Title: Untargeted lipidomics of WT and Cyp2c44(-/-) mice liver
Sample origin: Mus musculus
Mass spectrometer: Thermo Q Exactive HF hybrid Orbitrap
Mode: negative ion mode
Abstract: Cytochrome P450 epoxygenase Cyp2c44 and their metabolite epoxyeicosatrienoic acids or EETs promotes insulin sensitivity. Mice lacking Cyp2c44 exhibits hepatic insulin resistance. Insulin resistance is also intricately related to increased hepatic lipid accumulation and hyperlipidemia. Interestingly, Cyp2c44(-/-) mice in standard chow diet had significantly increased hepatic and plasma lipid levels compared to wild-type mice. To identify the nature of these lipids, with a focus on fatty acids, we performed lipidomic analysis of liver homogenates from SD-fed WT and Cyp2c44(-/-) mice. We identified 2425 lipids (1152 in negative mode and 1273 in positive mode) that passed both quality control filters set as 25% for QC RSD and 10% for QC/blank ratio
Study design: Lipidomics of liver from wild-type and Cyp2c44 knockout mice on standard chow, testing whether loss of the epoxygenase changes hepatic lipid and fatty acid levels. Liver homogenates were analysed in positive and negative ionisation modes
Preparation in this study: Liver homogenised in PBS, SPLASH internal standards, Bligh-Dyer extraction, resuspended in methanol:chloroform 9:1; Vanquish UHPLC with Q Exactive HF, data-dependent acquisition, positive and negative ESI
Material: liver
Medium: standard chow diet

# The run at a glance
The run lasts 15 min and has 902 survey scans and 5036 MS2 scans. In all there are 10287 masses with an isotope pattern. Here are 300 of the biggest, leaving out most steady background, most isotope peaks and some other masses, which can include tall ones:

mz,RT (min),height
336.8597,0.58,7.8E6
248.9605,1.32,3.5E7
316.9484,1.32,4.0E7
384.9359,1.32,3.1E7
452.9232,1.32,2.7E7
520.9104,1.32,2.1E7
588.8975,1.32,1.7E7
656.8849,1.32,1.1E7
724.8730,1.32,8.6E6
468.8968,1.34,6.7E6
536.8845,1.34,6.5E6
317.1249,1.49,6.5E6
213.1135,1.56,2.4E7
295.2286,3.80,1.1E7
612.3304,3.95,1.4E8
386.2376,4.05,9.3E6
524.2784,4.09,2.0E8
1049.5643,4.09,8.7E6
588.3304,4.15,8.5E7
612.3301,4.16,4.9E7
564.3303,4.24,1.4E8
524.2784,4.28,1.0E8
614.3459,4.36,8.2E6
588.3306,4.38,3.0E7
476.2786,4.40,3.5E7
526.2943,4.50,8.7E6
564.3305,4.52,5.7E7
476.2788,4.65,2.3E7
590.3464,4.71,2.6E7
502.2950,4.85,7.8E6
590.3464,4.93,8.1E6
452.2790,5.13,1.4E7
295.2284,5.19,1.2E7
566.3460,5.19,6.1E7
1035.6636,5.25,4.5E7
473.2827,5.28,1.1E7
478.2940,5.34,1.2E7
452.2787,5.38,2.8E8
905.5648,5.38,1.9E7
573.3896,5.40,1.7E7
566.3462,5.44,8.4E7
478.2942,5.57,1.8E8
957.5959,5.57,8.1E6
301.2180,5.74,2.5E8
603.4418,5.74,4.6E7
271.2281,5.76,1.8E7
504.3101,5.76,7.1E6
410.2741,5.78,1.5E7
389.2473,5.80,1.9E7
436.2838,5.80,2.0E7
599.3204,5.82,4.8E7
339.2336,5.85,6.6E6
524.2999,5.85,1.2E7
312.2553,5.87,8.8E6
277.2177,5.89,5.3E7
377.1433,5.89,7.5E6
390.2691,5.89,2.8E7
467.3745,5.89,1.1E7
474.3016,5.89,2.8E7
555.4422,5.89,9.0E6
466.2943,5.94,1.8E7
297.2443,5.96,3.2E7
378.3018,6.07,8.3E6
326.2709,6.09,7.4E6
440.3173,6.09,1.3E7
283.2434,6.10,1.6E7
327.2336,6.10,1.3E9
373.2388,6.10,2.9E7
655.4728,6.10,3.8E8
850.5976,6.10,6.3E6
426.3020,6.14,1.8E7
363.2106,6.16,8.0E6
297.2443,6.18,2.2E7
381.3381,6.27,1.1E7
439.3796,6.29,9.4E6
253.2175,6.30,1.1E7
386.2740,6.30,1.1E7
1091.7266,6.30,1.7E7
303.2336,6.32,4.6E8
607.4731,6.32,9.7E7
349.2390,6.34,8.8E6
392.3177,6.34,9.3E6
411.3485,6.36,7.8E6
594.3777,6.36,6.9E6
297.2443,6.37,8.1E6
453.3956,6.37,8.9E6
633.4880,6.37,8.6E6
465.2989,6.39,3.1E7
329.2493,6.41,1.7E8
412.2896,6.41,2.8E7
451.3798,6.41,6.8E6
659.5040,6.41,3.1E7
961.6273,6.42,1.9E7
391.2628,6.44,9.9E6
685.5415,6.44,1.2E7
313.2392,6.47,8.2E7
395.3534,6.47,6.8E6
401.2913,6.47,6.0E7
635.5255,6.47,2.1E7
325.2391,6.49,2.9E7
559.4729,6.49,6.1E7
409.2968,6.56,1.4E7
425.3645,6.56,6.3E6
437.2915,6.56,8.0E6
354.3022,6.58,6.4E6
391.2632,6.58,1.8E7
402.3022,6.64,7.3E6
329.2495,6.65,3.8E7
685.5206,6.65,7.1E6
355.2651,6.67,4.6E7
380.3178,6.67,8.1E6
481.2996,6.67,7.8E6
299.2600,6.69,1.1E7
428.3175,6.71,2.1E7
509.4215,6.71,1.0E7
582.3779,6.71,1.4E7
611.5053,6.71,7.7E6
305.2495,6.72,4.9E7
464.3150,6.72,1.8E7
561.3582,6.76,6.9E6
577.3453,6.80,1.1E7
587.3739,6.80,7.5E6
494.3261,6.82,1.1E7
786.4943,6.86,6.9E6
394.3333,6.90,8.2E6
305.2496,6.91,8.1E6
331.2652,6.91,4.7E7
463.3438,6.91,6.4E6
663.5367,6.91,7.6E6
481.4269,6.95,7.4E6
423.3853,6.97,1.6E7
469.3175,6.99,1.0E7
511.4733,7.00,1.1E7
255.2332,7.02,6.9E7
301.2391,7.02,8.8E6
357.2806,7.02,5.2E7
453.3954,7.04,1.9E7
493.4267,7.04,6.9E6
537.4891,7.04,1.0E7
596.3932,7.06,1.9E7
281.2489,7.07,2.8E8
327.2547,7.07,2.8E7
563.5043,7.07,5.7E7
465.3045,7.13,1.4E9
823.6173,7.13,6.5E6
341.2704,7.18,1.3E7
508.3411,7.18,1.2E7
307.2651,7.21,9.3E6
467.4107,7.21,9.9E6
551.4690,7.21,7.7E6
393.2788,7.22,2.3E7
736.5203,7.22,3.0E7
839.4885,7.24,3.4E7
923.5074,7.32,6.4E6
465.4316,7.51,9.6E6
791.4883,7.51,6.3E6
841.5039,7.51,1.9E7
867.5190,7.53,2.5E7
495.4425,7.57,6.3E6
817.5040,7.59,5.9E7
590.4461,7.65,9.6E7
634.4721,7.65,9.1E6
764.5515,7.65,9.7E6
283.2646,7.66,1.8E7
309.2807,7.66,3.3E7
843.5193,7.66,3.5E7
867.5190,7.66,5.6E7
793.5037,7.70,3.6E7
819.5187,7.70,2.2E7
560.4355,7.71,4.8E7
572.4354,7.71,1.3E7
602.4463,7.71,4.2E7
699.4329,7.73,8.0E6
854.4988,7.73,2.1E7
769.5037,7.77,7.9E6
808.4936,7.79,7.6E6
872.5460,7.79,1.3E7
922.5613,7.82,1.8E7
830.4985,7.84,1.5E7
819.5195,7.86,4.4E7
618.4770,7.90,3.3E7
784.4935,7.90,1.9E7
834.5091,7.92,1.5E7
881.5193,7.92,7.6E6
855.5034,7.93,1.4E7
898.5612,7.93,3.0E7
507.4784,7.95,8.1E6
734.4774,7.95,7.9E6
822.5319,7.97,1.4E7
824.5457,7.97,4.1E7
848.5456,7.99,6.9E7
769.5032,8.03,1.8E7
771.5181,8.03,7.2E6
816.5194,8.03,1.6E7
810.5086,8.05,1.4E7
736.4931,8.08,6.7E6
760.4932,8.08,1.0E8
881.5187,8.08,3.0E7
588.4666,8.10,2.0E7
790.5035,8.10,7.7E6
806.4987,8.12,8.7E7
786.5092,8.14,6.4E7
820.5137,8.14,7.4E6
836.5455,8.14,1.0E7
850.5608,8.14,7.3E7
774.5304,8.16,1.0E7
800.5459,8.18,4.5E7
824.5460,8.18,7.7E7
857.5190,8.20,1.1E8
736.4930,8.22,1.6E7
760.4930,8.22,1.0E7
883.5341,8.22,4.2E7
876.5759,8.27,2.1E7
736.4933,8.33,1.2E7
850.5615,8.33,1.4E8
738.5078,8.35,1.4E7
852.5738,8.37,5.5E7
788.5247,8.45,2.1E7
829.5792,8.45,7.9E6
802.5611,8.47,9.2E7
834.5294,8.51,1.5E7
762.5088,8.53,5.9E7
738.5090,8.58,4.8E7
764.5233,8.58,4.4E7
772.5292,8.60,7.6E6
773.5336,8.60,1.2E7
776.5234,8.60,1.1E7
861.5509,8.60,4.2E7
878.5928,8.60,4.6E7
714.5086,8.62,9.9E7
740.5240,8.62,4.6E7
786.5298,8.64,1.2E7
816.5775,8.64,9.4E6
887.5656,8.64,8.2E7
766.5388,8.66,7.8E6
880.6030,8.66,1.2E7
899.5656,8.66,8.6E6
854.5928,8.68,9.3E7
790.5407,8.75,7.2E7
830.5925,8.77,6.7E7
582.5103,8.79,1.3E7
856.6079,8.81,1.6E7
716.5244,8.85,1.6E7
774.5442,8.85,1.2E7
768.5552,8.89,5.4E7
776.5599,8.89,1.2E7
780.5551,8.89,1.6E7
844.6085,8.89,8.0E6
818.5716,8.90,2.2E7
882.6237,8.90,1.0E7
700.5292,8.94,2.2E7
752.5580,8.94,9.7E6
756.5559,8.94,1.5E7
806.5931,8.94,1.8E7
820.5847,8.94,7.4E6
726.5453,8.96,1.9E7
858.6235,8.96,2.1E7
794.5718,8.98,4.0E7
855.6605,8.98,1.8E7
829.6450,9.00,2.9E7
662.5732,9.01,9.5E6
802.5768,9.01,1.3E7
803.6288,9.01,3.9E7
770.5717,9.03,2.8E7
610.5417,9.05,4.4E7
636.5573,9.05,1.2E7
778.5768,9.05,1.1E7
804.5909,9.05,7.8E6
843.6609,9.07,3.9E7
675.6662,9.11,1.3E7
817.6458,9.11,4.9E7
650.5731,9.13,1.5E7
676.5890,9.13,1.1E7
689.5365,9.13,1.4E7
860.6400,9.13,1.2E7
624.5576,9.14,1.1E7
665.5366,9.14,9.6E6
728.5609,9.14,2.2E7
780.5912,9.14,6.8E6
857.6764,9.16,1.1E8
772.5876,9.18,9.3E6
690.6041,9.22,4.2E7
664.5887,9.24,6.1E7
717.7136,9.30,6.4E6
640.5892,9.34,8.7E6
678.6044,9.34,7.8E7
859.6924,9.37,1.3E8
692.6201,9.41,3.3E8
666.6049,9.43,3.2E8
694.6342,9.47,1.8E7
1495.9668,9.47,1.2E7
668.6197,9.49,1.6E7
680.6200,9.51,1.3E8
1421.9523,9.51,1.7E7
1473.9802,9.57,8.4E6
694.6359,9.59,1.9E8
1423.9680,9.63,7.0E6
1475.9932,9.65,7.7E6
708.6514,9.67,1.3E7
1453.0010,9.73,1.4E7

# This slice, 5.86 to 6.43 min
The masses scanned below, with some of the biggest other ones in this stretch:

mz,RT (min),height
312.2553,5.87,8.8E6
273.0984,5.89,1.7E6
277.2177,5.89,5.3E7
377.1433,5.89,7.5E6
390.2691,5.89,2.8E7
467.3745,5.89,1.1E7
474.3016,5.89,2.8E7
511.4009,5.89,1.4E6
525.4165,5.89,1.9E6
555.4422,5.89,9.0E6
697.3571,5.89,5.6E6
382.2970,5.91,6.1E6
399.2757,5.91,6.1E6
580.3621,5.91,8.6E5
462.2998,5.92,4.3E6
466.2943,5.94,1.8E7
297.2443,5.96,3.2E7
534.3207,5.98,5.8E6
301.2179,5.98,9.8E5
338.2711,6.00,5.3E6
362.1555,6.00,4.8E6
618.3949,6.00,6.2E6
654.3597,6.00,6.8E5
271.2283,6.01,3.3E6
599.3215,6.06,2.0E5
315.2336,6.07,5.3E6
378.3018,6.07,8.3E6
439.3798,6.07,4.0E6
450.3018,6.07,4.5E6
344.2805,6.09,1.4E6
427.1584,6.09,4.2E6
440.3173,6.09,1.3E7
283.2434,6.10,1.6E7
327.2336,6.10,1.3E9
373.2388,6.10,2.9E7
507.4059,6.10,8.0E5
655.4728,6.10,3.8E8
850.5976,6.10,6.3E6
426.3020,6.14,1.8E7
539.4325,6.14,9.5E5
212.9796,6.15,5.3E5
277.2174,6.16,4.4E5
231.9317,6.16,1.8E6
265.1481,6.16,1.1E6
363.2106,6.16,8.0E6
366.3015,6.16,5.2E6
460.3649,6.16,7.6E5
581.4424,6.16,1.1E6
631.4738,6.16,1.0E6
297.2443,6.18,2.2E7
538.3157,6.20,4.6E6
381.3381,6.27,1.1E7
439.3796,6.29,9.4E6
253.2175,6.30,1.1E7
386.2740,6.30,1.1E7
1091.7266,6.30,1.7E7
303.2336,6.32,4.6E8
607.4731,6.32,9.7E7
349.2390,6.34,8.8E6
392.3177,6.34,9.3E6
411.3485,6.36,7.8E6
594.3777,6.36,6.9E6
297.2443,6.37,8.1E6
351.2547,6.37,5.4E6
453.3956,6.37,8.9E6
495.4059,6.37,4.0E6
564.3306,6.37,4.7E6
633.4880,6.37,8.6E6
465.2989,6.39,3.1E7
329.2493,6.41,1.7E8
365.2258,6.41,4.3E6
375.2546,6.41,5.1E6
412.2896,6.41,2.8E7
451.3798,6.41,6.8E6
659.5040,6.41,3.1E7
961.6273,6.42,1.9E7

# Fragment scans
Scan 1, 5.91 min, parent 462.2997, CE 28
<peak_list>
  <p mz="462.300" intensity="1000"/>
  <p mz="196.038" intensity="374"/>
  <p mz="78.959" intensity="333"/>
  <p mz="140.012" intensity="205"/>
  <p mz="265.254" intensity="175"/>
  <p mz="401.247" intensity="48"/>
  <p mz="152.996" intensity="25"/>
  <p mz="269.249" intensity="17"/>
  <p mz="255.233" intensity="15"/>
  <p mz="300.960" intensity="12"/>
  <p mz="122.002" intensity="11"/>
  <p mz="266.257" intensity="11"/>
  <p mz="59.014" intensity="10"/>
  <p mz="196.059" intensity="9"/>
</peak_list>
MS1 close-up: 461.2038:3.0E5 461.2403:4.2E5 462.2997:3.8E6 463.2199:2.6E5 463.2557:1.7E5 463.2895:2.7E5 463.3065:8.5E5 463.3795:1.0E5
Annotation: Composition C23H45NO6P-; not identified further. Estimated probability 1.00.
Fragment ions: 78.959 O3P- | 140.012 C2H7NO4P- | 152.996 C3H6O5P- | 196.038 C5H11NO5P- | 265.254 C18H33O- | 269.249 C17H33O2- | 401.247 C21H38O5P- (loss of C2H7NO) | 462.300 C23H45NO6P- precursor

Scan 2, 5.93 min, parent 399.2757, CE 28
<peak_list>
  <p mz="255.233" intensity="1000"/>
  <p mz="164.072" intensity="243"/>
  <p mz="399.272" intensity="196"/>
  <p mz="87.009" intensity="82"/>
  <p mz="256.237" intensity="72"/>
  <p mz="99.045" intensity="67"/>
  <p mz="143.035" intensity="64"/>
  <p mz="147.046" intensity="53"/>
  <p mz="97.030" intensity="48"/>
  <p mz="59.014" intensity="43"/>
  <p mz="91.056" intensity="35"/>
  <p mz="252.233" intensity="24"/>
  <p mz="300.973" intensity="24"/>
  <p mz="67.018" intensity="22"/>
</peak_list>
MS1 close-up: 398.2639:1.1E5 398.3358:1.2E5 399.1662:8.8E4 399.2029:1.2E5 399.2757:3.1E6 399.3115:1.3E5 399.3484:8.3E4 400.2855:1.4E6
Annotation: C22H39O6-; most likely C22H40O6 as [M-H]-. No structure assigned. Estimated probability 0.95.
Fragment ions: 59.014 C2H3O2- | 87.009 C3H3O3- | 97.030 C5H5O2- | 99.045 C5H7O2- | 143.035 C6H7O4- | 147.046 C9H7O2- | 255.233 C16H31O2- | 399.272 C22H39O6- precursor

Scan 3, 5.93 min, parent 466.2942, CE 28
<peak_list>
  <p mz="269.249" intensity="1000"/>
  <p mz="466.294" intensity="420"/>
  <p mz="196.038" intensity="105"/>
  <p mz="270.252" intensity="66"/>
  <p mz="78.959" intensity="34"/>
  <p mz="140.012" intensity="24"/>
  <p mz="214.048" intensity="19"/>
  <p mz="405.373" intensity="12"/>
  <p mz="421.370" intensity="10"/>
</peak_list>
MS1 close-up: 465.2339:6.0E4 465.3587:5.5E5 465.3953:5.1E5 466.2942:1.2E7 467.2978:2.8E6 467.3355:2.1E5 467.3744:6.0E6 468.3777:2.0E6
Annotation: Level 3: LPE 17:0 | C22H46NO7P | [M-H]-.
Fragment ions: 196.038 C5H11NO5P- | 269.249 C17H33O2- | 466.294 C22H45NO7P- precursor

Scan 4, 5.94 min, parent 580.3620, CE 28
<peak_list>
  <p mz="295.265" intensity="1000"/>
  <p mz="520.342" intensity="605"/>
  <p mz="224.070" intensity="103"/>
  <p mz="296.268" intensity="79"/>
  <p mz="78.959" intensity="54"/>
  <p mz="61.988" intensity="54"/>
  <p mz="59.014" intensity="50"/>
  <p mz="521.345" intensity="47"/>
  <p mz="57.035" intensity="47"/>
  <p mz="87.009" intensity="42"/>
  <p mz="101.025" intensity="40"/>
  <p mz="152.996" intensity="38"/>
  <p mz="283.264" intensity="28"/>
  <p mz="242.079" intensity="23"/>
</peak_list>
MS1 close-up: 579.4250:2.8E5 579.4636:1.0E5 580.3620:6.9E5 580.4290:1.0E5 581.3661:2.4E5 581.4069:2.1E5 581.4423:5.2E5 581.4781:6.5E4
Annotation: [M+HCOO]- of LPC 19:1, C27H54NO7P (rule-based lipid annotation).
Fragment ions: 57.035 C3H5O- | 59.014 C2H3O2- | 78.959 O3P- | 87.009 C3H3O3- | 101.025 C4H5O3- | 224.070 C7H15NO5P- | 295.265 C19H35O2- | 520.342 C26H51NO7P- (loss of C2H4O2)

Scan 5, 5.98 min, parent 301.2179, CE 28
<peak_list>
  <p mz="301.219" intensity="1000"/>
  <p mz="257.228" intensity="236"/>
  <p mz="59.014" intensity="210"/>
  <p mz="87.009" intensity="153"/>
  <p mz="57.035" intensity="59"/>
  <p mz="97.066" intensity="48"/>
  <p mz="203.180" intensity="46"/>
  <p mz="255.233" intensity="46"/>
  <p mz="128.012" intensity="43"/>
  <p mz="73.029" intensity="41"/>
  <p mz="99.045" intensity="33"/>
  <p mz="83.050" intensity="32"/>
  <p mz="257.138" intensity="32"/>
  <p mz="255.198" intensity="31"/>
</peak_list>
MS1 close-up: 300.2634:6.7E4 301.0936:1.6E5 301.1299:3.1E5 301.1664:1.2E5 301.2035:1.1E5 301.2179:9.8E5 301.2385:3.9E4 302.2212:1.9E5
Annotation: Composition C20H29O2-; not identified further. Another ion of the same compound would help confirm this. Estimated probability 0.96.
Fragment ions: 57.035 C3H5O- | 59.014 C2H3O2- | 73.029 C3H5O2- | 83.050 C5H7O- | 97.066 C6H9O- | 99.045 C5H7O2- | 203.180 C15H23- (loss of C5H6O2) | 257.228 C19H29- (loss of CO2) | 301.219 C20H29O2- precursor

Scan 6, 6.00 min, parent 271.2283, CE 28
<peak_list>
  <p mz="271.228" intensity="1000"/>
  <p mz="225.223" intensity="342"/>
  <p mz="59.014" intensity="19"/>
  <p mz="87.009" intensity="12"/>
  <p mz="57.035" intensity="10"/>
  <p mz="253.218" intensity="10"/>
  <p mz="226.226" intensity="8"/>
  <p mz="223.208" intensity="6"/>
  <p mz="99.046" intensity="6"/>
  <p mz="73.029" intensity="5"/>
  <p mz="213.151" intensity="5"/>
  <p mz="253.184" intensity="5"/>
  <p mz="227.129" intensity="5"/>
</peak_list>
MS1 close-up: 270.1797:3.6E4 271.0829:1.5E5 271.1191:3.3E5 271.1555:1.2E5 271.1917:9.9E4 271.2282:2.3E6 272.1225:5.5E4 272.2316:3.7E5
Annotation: Composition C16H31O3-; not identified further. Estimated probability 1.00. Likely class: Fatty Acyls.
Fragment ions: 59.014 C2H3O2- | 225.223 C15H29O- (loss of CH2O2) | 271.228 C16H31O3- precursor

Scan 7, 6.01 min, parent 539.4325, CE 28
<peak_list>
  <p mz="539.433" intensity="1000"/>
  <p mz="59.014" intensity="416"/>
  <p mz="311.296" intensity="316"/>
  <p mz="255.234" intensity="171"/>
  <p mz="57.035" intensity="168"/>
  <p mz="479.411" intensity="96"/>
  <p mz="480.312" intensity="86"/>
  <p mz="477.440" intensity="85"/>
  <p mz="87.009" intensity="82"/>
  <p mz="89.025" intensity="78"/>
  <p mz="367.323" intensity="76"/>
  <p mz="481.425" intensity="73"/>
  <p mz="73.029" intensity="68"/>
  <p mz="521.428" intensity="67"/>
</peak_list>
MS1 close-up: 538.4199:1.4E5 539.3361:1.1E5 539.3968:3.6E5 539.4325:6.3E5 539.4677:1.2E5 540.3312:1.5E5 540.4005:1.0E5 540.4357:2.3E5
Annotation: Composition C32H59O6-; not identified further. Estimated probability 0.93.
Fragment ions: 57.035 C3H5O- | 59.014 C2H3O2- | 73.029 C3H5O2- | 87.009 C3H3O3- | 89.025 C3H5O3- | 255.234 C16H31O2- | 311.296 C20H39O2- | 367.323 C23H43O3- | 479.411 C30H55O4- (loss of C2H4O2) | 539.433 C32H59O6- precursor

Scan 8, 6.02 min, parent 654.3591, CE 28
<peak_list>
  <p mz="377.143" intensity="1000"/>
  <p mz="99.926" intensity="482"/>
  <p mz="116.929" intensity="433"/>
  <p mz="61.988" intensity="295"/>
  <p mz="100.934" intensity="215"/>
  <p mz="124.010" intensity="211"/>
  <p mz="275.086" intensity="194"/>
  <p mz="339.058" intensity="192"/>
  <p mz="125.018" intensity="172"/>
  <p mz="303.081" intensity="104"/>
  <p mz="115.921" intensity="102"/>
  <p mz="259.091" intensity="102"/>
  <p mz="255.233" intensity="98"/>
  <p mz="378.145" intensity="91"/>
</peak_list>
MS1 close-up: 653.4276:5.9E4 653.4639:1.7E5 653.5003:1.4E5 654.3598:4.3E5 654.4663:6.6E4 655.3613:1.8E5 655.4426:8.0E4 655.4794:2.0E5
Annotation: No confident formula. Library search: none.

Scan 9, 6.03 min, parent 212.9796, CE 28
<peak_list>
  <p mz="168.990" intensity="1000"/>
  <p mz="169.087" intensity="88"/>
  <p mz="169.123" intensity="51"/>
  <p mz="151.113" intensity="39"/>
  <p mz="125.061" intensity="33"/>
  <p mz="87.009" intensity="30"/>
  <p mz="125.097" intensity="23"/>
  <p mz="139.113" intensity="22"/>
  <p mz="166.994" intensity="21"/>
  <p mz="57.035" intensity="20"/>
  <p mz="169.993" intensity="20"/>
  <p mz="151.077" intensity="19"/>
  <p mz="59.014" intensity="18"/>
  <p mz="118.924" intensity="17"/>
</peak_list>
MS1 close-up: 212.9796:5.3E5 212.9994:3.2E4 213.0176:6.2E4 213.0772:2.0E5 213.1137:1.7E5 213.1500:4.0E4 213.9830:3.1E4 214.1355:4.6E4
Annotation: Likely PFBA, O=C(O)C(F)(F)C(F)(F)C(F)(F)F or a close isomer (C4HF7O2, [M-H]-). Estimated probability 0.85. Likely class: Alkyl halides. The spectrum may be mixed.
Fragment ions: 168.990 C3F7- (loss of CO2)
Ranked candidates for C4HF7O2 [M-H]-: PFBA, O=C(O)C(F)(F)C(F)(F)C(F)(F)F, p=0.49 | other, p=0.51

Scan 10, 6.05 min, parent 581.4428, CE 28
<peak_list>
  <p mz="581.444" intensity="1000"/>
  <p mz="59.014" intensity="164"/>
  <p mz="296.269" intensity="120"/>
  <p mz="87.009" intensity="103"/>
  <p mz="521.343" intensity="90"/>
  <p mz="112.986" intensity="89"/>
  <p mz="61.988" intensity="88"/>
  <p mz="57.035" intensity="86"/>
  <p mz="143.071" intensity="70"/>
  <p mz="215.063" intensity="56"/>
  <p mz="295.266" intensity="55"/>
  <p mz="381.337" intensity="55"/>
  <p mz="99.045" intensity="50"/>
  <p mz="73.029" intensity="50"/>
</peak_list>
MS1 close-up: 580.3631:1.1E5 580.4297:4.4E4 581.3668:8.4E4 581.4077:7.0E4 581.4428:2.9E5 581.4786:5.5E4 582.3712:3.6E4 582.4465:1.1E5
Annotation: Tentative composition C34H61O7-. Estimated probability 0.79.
Fragment ions: 57.035 C3H5O- | 59.014 C2H3O2- | 73.029 C3H5O2- | 87.009 C3H3O3- | 99.045 C5H7O2- | 143.071 C7H11O3- | 381.337 C24H45O3- | 581.444 C34H61O7- precursor

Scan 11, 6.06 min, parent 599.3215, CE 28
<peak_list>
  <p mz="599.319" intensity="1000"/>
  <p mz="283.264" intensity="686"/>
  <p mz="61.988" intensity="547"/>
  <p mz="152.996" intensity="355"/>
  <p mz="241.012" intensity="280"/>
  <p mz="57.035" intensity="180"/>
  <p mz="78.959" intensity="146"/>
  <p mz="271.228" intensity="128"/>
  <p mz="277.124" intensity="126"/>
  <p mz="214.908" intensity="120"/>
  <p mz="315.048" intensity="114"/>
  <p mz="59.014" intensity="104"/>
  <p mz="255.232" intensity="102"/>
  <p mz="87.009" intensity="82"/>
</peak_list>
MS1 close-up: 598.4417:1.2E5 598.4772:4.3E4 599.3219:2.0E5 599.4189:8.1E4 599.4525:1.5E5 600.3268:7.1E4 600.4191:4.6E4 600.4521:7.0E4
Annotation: Composition C27H52O12P-; not identified further. Estimated probability 0.99.
Fragment ions: 57.035 C3H5O- | 59.014 C2H3O2- | 78.959 O3P- | 87.009 C3H3O3- | 152.996 C3H6O5P- | 241.012 C6H10O8P- | 271.228 C16H31O3- | 277.124 C19H17O2- | 283.264 C18H35O2- | 315.048 C9H16O10P- | 599.319 C27H52O12P- precursor

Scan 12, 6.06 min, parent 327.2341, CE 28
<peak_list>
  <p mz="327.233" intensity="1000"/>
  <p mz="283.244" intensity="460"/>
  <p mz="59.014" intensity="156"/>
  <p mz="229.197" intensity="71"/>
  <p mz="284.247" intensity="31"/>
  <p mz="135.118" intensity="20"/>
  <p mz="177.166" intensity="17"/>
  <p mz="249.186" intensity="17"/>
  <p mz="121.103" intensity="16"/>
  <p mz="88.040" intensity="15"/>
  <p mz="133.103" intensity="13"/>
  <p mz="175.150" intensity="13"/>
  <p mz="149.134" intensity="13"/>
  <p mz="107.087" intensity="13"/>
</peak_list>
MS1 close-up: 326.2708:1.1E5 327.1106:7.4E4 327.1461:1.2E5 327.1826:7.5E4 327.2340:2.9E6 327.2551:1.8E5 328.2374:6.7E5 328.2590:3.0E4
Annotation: FA 22:6, C22H32O2, [M-H]- (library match).
Fragment ions: 59.014 C2H3O2- | 107.087 C8H11- | 121.103 C9H13- | 133.103 C10H13- | 135.118 C10H15- | 149.134 C11H17- | 175.150 C13H19- | 177.166 C13H21- | 229.197 C17H25- (loss of C5H6O2) | 249.186 C16H25O2- (loss of C6H6) | 283.244 C21H31- (loss of CO2) | 327.233 C22H31O2- precursor

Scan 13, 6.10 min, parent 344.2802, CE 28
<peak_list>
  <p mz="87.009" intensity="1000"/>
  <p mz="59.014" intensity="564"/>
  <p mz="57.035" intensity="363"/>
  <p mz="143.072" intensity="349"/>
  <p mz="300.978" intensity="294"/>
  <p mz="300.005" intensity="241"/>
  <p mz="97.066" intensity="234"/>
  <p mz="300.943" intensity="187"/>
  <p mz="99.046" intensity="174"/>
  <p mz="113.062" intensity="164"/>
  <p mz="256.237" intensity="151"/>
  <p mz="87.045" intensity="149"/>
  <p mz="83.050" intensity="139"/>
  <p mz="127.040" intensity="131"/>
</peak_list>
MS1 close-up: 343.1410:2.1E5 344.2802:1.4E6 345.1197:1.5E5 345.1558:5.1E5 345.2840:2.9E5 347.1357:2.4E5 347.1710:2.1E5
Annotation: Candidate ion formulas, none certain: C19H38NO4- 0.54. Top candidate: [M-H]- of C19H39NO4. If C19H38NO4-: fragment formulas: 143.072 C7H11O3-, 127.040 C6H7O3-, 113.062 C6H9O2-, 99.046 C5H7O2-, 97.066 C6H9O-, 87.045 C4H7O2-, 87.009 C3H3O3-, 83.050 C5H7O-, 59.014 C2H3O2-, 57.035 C3H5O-. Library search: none.

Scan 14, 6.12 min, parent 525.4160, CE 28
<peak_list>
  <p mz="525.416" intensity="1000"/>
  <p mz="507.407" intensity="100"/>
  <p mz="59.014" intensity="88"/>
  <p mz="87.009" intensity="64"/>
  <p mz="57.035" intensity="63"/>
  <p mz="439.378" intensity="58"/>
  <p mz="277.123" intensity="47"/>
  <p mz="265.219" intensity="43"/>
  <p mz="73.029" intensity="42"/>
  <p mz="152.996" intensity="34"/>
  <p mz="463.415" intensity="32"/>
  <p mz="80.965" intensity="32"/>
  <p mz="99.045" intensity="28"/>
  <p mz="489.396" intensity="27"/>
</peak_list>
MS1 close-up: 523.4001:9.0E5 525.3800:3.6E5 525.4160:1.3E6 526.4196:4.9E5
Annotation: Tentative composition C31H57O6-. Estimated probability 0.81.
Fragment ions: 57.035 C3H5O- | 59.014 C2H3O2- | 73.029 C3H5O2- | 87.009 C3H3O3- | 99.045 C5H7O2- | 463.415 C30H55O3- (loss of CH2O3) | 489.396 C31H53O4- (loss of 2 H2O) | 507.407 C31H55O5- (loss of H2O) | 525.416 C31H57O6- precursor

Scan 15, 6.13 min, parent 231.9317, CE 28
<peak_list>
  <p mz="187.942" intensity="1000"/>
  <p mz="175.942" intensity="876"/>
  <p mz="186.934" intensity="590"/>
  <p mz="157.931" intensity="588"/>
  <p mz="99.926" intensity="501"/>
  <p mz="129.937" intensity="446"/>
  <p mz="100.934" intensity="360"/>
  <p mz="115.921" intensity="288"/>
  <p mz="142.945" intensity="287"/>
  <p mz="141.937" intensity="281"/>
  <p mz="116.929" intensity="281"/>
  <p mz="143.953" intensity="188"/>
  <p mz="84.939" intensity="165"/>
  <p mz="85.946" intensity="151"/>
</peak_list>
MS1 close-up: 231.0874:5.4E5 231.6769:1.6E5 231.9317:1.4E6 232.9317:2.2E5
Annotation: Reads as inorganic or metal-containing ion. Estimated probability 0.80.

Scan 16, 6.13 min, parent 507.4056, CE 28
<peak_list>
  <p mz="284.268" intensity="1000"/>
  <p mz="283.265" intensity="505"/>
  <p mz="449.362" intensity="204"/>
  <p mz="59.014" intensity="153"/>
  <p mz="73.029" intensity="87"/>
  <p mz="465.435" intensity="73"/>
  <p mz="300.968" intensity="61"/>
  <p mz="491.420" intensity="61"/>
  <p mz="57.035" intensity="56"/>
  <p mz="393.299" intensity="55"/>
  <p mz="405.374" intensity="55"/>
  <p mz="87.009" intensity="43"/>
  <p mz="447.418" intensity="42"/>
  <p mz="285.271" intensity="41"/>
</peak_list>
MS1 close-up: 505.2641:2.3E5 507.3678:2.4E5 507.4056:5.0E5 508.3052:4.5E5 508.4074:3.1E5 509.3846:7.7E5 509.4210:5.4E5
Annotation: Tentative composition C31H55O5-. Another ion of the same compound would help confirm this. Some main peaks are unassigned, so the spectrum may be mixed.

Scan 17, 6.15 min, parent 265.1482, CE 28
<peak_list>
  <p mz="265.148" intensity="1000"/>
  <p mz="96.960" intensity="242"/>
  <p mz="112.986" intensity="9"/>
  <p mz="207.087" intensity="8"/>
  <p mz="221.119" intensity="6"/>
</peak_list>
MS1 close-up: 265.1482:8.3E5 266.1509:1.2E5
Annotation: C12H25O4S-; most likely C12H26O4S as [M-H]-. No structure assigned. Estimated probability 0.83.
Fragment ions: 96.960 HO4S- | 265.148 C12H25O4S- precursor

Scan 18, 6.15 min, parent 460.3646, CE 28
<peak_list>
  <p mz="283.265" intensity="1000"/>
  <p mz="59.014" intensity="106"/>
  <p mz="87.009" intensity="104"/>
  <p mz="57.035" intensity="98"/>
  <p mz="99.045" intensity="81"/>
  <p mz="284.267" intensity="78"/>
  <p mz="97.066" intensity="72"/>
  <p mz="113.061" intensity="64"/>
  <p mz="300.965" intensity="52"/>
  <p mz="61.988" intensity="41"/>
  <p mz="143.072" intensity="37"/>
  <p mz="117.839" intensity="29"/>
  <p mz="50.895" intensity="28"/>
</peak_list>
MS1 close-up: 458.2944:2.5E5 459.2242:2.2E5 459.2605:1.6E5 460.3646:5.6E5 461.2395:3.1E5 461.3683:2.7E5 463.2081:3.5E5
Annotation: Level 4: C25H50NO6-.
Fragment ions: 57.035 C3H5O- | 59.014 C2H3O2- | 87.009 C3H3O3- | 97.066 C6H9O- | 99.045 C5H7O2- | 113.061 C6H9O2- | 283.265 C18H35O2-

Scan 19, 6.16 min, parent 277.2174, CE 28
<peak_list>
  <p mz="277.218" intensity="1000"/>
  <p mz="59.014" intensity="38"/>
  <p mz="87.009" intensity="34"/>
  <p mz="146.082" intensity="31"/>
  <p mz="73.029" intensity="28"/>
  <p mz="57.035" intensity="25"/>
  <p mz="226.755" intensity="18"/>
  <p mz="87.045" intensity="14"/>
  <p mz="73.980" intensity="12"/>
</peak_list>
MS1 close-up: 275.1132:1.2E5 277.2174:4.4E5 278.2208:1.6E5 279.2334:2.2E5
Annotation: Tentative composition C18H29O2-. May be an in-source fragment. Estimated probability 0.81.
Fragment ions: 57.035 C3H5O- | 59.014 C2H3O2- | 73.029 C3H5O2- | 87.045 C4H7O2- | 277.218 C18H29O2- precursor

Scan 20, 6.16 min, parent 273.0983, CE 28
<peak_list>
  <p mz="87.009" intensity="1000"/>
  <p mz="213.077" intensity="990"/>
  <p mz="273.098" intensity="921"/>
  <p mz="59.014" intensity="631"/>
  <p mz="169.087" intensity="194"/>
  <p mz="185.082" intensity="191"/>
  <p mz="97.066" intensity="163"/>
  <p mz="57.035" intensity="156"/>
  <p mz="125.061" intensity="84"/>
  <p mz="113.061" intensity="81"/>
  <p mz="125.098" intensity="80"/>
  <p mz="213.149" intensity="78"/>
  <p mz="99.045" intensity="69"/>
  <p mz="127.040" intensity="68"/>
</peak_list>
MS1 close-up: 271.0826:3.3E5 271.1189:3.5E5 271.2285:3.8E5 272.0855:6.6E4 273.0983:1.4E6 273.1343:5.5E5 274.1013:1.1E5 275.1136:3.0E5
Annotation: Composition C12H17O7-; not identified further. Estimated probability 0.99.
Fragment ions: 57.035 C3H5O- | 59.014 C2H3O2- | 87.009 C3H3O3- | 97.066 C6H9O- | 99.045 C5H7O2- | 113.061 C6H9O2- | 125.061 C7H9O2- | 125.098 C8H13O- | 127.040 C6H7O3- | 169.087 C9H13O3- | 185.082 C9H13O4- (loss of C3H4O3) | 213.077 C10H13O5- (loss of C2H4O2) | 273.098 C12H17O7- precursor

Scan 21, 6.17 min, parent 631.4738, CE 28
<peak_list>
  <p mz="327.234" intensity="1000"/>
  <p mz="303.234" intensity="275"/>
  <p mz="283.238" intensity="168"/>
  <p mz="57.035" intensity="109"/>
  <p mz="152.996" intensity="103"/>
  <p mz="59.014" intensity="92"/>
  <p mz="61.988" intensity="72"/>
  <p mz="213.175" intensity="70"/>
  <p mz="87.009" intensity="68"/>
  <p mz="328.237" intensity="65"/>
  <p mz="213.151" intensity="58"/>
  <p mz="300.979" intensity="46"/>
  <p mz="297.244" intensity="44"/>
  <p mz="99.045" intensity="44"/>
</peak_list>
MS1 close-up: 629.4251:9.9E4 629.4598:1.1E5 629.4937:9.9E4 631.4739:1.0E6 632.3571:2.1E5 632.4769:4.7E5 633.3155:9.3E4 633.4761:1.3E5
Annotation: Composition C42H63O4-; not identified further. Estimated probability 0.98.
Fragment ions: 57.035 C3H5O- | 59.014 C2H3O2- | 87.009 C3H3O3- | 99.045 C5H7O2- | 213.151 C12H21O3- | 297.244 C18H33O3- | 303.234 C20H31O2- | 327.234 C22H31O2-

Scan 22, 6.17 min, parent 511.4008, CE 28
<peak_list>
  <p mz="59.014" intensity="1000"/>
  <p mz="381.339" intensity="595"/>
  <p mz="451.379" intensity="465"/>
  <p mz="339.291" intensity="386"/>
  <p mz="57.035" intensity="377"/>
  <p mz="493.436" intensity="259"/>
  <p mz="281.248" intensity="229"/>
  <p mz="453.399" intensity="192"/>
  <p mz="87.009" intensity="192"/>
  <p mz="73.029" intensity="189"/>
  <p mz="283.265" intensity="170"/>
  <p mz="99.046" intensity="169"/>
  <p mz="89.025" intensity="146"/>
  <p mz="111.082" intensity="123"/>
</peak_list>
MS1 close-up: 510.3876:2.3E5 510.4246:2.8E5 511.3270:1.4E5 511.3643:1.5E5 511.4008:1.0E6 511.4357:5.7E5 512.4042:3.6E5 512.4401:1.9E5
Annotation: Composition C30H55O6-; not identified further. A better scan would help confirm this. Estimated probability 0.90.
Fragment ions: 57.035 C3H5O- | 59.014 C2H3O2- | 73.029 C3H5O2- | 87.009 C3H3O3- | 89.025 C3H5O3- | 99.046 C5H7O2- | 111.082 C7H11O- | 281.248 C18H33O2- | 283.265 C18H35O2- | 339.291 C21H39O3- | 381.339 C24H45O3- | 451.379 C28H51O4- (loss of C2H4O2)

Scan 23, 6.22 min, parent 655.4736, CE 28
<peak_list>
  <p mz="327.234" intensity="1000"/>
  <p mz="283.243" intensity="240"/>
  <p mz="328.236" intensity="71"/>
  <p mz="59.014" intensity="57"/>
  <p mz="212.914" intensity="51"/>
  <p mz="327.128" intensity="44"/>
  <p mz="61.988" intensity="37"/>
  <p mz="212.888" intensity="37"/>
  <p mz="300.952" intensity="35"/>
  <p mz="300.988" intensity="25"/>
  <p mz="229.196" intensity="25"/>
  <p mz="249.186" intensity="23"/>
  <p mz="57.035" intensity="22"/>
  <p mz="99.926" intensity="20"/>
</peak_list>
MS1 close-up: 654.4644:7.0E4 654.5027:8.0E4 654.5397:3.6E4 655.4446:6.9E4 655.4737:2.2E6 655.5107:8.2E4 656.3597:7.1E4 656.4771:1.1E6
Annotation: Elutes with scan 12, and together they fit one molecule, C22H32O2, as [M-H]- there and [2M-H]- here. The ion is then C44H63O4-.
Fragment ions: 59.014 C2H3O2- | 283.243 C21H31- | 327.234 C22H31O2-

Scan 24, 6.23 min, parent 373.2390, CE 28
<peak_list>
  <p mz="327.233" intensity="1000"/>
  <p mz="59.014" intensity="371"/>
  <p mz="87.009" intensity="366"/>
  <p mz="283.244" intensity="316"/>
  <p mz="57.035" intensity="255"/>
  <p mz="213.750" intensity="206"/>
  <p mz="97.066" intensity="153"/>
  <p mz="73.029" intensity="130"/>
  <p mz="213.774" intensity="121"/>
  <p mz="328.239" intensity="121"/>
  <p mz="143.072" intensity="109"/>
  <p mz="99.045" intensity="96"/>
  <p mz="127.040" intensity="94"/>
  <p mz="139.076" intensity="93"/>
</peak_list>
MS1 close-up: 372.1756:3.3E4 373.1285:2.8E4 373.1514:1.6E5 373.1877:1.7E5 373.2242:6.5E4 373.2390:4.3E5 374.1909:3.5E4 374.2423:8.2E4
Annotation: Composition C23H33O4-; not identified further. Estimated probability 0.99.
Fragment ions: 57.035 C3H5O- | 59.014 C2H3O2- | 73.029 C3H5O2- | 87.009 C3H3O3- | 97.066 C6H9O- | 99.045 C5H7O2- | 127.040 C6H7O3- | 139.076 C8H11O2- | 143.072 C7H11O3- | 283.244 C21H31- (loss of C2H2O4) | 327.233 C22H31O2- (loss of CH2O2)

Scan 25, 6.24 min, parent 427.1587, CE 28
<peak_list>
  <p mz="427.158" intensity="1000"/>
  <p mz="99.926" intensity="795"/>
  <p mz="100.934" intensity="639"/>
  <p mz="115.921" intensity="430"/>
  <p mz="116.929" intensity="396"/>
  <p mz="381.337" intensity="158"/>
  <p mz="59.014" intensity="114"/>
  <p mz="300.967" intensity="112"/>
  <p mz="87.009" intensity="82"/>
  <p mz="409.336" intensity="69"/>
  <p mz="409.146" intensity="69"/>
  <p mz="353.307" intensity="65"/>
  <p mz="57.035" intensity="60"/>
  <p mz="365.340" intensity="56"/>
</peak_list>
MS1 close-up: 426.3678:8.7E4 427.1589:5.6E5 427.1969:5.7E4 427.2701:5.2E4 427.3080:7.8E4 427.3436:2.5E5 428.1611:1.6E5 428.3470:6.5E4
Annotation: Reads as iron adduct ion (FeC15H35N2O6S-). Estimated probability 0.59.

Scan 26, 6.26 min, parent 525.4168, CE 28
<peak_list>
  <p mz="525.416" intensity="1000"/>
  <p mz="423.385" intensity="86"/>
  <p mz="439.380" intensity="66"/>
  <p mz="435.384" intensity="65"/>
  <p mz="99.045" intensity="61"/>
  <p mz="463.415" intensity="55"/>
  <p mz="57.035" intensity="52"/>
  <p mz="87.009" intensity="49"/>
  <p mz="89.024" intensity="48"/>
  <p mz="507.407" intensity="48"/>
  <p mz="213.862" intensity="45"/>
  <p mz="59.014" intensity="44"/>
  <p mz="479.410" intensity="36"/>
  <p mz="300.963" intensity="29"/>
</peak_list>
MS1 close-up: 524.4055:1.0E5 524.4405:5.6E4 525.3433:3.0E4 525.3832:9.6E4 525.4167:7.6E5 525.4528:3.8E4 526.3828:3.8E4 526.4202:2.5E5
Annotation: Composition C31H57O6-; not identified further. Estimated probability 0.98.
Fragment ions: 57.035 C3H5O- | 59.014 C2H3O2- | 87.009 C3H3O3- | 89.024 C3H5O3- | 99.045 C5H7O2- | 423.385 C27H51O3- | 435.384 C28H51O3- (loss of C3H6O3) | 439.380 C27H51O4- (loss of C4H6O2) | 463.415 C30H55O3- (loss of CH2O3) | 479.410 C30H55O4- (loss of CH2O2) | 507.407 C31H55O5- (loss of H2O) | 525.416 C31H57O6- precursor

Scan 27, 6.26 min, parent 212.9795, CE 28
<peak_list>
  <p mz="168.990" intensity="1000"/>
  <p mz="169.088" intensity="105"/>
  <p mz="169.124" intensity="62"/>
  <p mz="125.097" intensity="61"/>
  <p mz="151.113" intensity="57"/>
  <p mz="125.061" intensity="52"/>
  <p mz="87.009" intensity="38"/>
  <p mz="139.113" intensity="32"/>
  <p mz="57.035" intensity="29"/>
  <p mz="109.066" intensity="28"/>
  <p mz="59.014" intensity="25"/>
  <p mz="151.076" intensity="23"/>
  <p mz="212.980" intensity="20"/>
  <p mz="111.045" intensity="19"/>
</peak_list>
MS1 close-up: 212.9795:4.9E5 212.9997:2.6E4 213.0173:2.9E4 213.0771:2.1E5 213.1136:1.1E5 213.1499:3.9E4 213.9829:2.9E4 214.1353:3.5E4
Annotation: Likely PFBA, O=C(O)C(F)(F)C(F)(F)C(F)(F)F or a close isomer (C4HF7O2, [M-H]-). Estimated probability 0.84.
Fragment ions: 168.990 C3F7- (loss of CO2) | 212.980 C4F7O2- precursor
Ranked candidates for C4HF7O2 [M-H]-: PFBA, O=C(O)C(F)(F)C(F)(F)C(F)(F)F, p=0.48 | other, p=0.52

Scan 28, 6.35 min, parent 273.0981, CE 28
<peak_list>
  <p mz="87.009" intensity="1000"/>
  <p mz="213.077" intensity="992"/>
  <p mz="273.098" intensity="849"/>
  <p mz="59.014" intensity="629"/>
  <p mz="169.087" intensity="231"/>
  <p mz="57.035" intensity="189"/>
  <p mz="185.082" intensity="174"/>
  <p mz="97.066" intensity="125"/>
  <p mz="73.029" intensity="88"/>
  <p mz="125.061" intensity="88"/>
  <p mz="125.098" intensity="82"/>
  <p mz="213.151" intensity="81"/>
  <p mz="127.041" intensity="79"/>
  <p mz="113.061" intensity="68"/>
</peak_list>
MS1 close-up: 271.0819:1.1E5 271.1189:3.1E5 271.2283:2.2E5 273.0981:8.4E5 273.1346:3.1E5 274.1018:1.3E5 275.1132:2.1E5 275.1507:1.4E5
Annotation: Composition C12H17O7-; not identified further. Estimated probability 0.99.
Fragment ions: 57.035 C3H5O- | 59.014 C2H3O2- | 73.029 C3H5O2- | 87.009 C3H3O3- | 97.066 C6H9O- | 113.061 C6H9O2- | 125.061 C7H9O2- | 125.098 C8H13O- | 127.041 C6H7O3- | 169.087 C9H13O3- | 185.082 C9H13O4- (loss of C3H4O3) | 213.077 C10H13O5- (loss of C2H4O2) | 273.098 C12H17O7- precursor

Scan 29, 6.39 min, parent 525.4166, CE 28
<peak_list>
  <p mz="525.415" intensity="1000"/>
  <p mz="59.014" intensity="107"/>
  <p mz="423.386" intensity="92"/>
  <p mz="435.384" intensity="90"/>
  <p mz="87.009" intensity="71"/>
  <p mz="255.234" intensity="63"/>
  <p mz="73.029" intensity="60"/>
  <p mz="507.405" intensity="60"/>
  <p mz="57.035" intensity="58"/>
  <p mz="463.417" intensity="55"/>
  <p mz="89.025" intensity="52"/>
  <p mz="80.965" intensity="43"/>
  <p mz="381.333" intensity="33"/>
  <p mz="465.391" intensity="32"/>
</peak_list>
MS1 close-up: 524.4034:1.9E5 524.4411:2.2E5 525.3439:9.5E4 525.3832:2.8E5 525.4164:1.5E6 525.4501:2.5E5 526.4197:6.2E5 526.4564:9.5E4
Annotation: Composition C31H57O6-; not identified further. Estimated probability 0.98.
Fragment ions: 57.035 C3H5O- | 59.014 C2H3O2- | 73.029 C3H5O2- | 87.009 C3H3O3- | 89.025 C3H5O3- | 255.234 C16H31O2- | 423.386 C27H51O3- | 435.384 C28H51O3- (loss of C3H6O3) | 463.417 C30H55O3- (loss of CH2O3) | 507.405 C31H55O5- (loss of H2O) | 525.415 C31H57O6- precursor

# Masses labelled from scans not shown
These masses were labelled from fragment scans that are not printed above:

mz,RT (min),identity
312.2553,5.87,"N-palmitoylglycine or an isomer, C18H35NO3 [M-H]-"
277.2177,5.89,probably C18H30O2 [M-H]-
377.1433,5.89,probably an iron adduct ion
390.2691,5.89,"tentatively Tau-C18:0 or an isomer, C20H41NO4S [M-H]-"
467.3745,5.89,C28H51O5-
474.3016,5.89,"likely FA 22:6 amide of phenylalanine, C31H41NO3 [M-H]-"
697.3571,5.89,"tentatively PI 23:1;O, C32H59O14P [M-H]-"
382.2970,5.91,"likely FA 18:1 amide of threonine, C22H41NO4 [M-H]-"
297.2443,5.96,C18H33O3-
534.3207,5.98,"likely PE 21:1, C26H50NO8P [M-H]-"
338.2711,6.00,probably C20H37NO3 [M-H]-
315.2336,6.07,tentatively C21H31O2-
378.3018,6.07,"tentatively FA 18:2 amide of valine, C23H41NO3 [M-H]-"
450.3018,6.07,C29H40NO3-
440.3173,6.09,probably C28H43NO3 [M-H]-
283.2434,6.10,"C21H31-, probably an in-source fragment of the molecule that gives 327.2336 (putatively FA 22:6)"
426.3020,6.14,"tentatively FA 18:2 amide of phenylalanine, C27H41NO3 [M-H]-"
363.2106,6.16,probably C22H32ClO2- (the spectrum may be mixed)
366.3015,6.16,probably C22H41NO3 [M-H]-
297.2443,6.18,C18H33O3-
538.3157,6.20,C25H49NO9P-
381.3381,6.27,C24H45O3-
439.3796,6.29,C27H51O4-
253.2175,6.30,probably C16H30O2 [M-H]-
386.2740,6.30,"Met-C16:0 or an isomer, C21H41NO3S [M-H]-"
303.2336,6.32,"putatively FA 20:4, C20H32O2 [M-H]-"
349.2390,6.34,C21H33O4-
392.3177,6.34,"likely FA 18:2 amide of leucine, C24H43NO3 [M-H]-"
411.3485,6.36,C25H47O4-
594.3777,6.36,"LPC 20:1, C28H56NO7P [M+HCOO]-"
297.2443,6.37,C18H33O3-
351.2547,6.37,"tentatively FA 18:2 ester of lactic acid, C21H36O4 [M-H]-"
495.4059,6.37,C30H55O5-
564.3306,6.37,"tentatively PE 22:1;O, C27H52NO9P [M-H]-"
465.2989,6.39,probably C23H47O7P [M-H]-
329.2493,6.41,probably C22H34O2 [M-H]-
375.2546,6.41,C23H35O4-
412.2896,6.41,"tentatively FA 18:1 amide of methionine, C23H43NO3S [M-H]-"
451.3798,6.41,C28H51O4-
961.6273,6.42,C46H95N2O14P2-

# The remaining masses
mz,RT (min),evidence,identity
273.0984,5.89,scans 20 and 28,C12H17O7-
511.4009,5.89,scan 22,probably C30H55O6-
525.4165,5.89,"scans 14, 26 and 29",tentatively C31H57O6-
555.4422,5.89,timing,probably [2M-H]- of the molecule that gives 277.2177 (C18H30O2)
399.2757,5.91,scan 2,probably C22H40O6 [M-H]-
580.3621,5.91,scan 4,"LPC 19:1, C27H54NO7P [M+HCOO]-"
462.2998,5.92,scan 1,C23H45NO6P-
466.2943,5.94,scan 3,"LPE 17:0, C22H46NO7P [M-H]-"
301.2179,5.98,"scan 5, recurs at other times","probably C20H29O2- (perhaps background, or a peak's tail)"
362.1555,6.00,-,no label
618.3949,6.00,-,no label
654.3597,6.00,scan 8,no label
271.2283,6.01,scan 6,C16H31O3-
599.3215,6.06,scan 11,C27H52O12P-
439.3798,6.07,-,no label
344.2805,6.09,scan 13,no label
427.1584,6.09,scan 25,probably an iron adduct ion
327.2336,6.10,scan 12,"putatively FA 22:6, C22H32O2 [M-H]-"
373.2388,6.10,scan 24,C23H33O4-
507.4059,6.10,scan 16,tentatively C31H55O5- (the spectrum may be mixed)
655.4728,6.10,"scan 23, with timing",probably [2M-H]- of the molecule that gives 327.2336 (putatively FA 22:6)
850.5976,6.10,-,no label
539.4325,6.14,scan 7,C32H59O6-
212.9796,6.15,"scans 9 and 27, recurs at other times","likely PFBA or an isomer, C4HF7O2 [M-H]- (the spectrum may be mixed), usually a lab contaminant (perhaps background, or a peak's tail)"
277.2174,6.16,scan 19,tentatively C18H29O2-
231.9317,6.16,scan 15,probably an inorganic or metal-containing ion
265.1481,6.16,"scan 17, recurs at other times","probably C12H26O4S [M-H]- (perhaps background, or a peak's tail)"
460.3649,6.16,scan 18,C25H50NO6-
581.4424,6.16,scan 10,tentatively C34H61O7-
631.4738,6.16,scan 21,C42H63O4-
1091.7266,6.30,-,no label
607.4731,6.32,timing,probably [2M-H]- of the molecule that gives 303.2336 (putatively FA 20:4)
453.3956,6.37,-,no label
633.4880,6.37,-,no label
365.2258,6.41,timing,probably [M+Cl]- of the molecule that gives 329.2493 (C22H34O2)
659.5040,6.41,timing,probably [2M-H]- of the molecule that gives 329.2493 (C22H34O2)

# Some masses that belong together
- At 5.89 min, 2 masses probably come from one molecule, C18H30O2: 277.2177 [M-H]- and 555.4422 [2M-H]-.
- At 6.10 min, 3 masses probably come from one molecule, putatively FA 22:6 (C22H32O2): 327.2336 [M-H]-, 655.4728 [2M-H]- and 283.2434 fragment.
- At 6.32 min, 2 masses probably come from one molecule, putatively FA 20:4 (C20H32O2): 303.2336 [M-H]- and 607.4731 [2M-H]-.
- At 6.41 min, 3 masses probably come from one molecule, C22H34O2: 329.2493 [M-H]-, 365.2258 [M+Cl]- and 659.5040 [2M-H]-.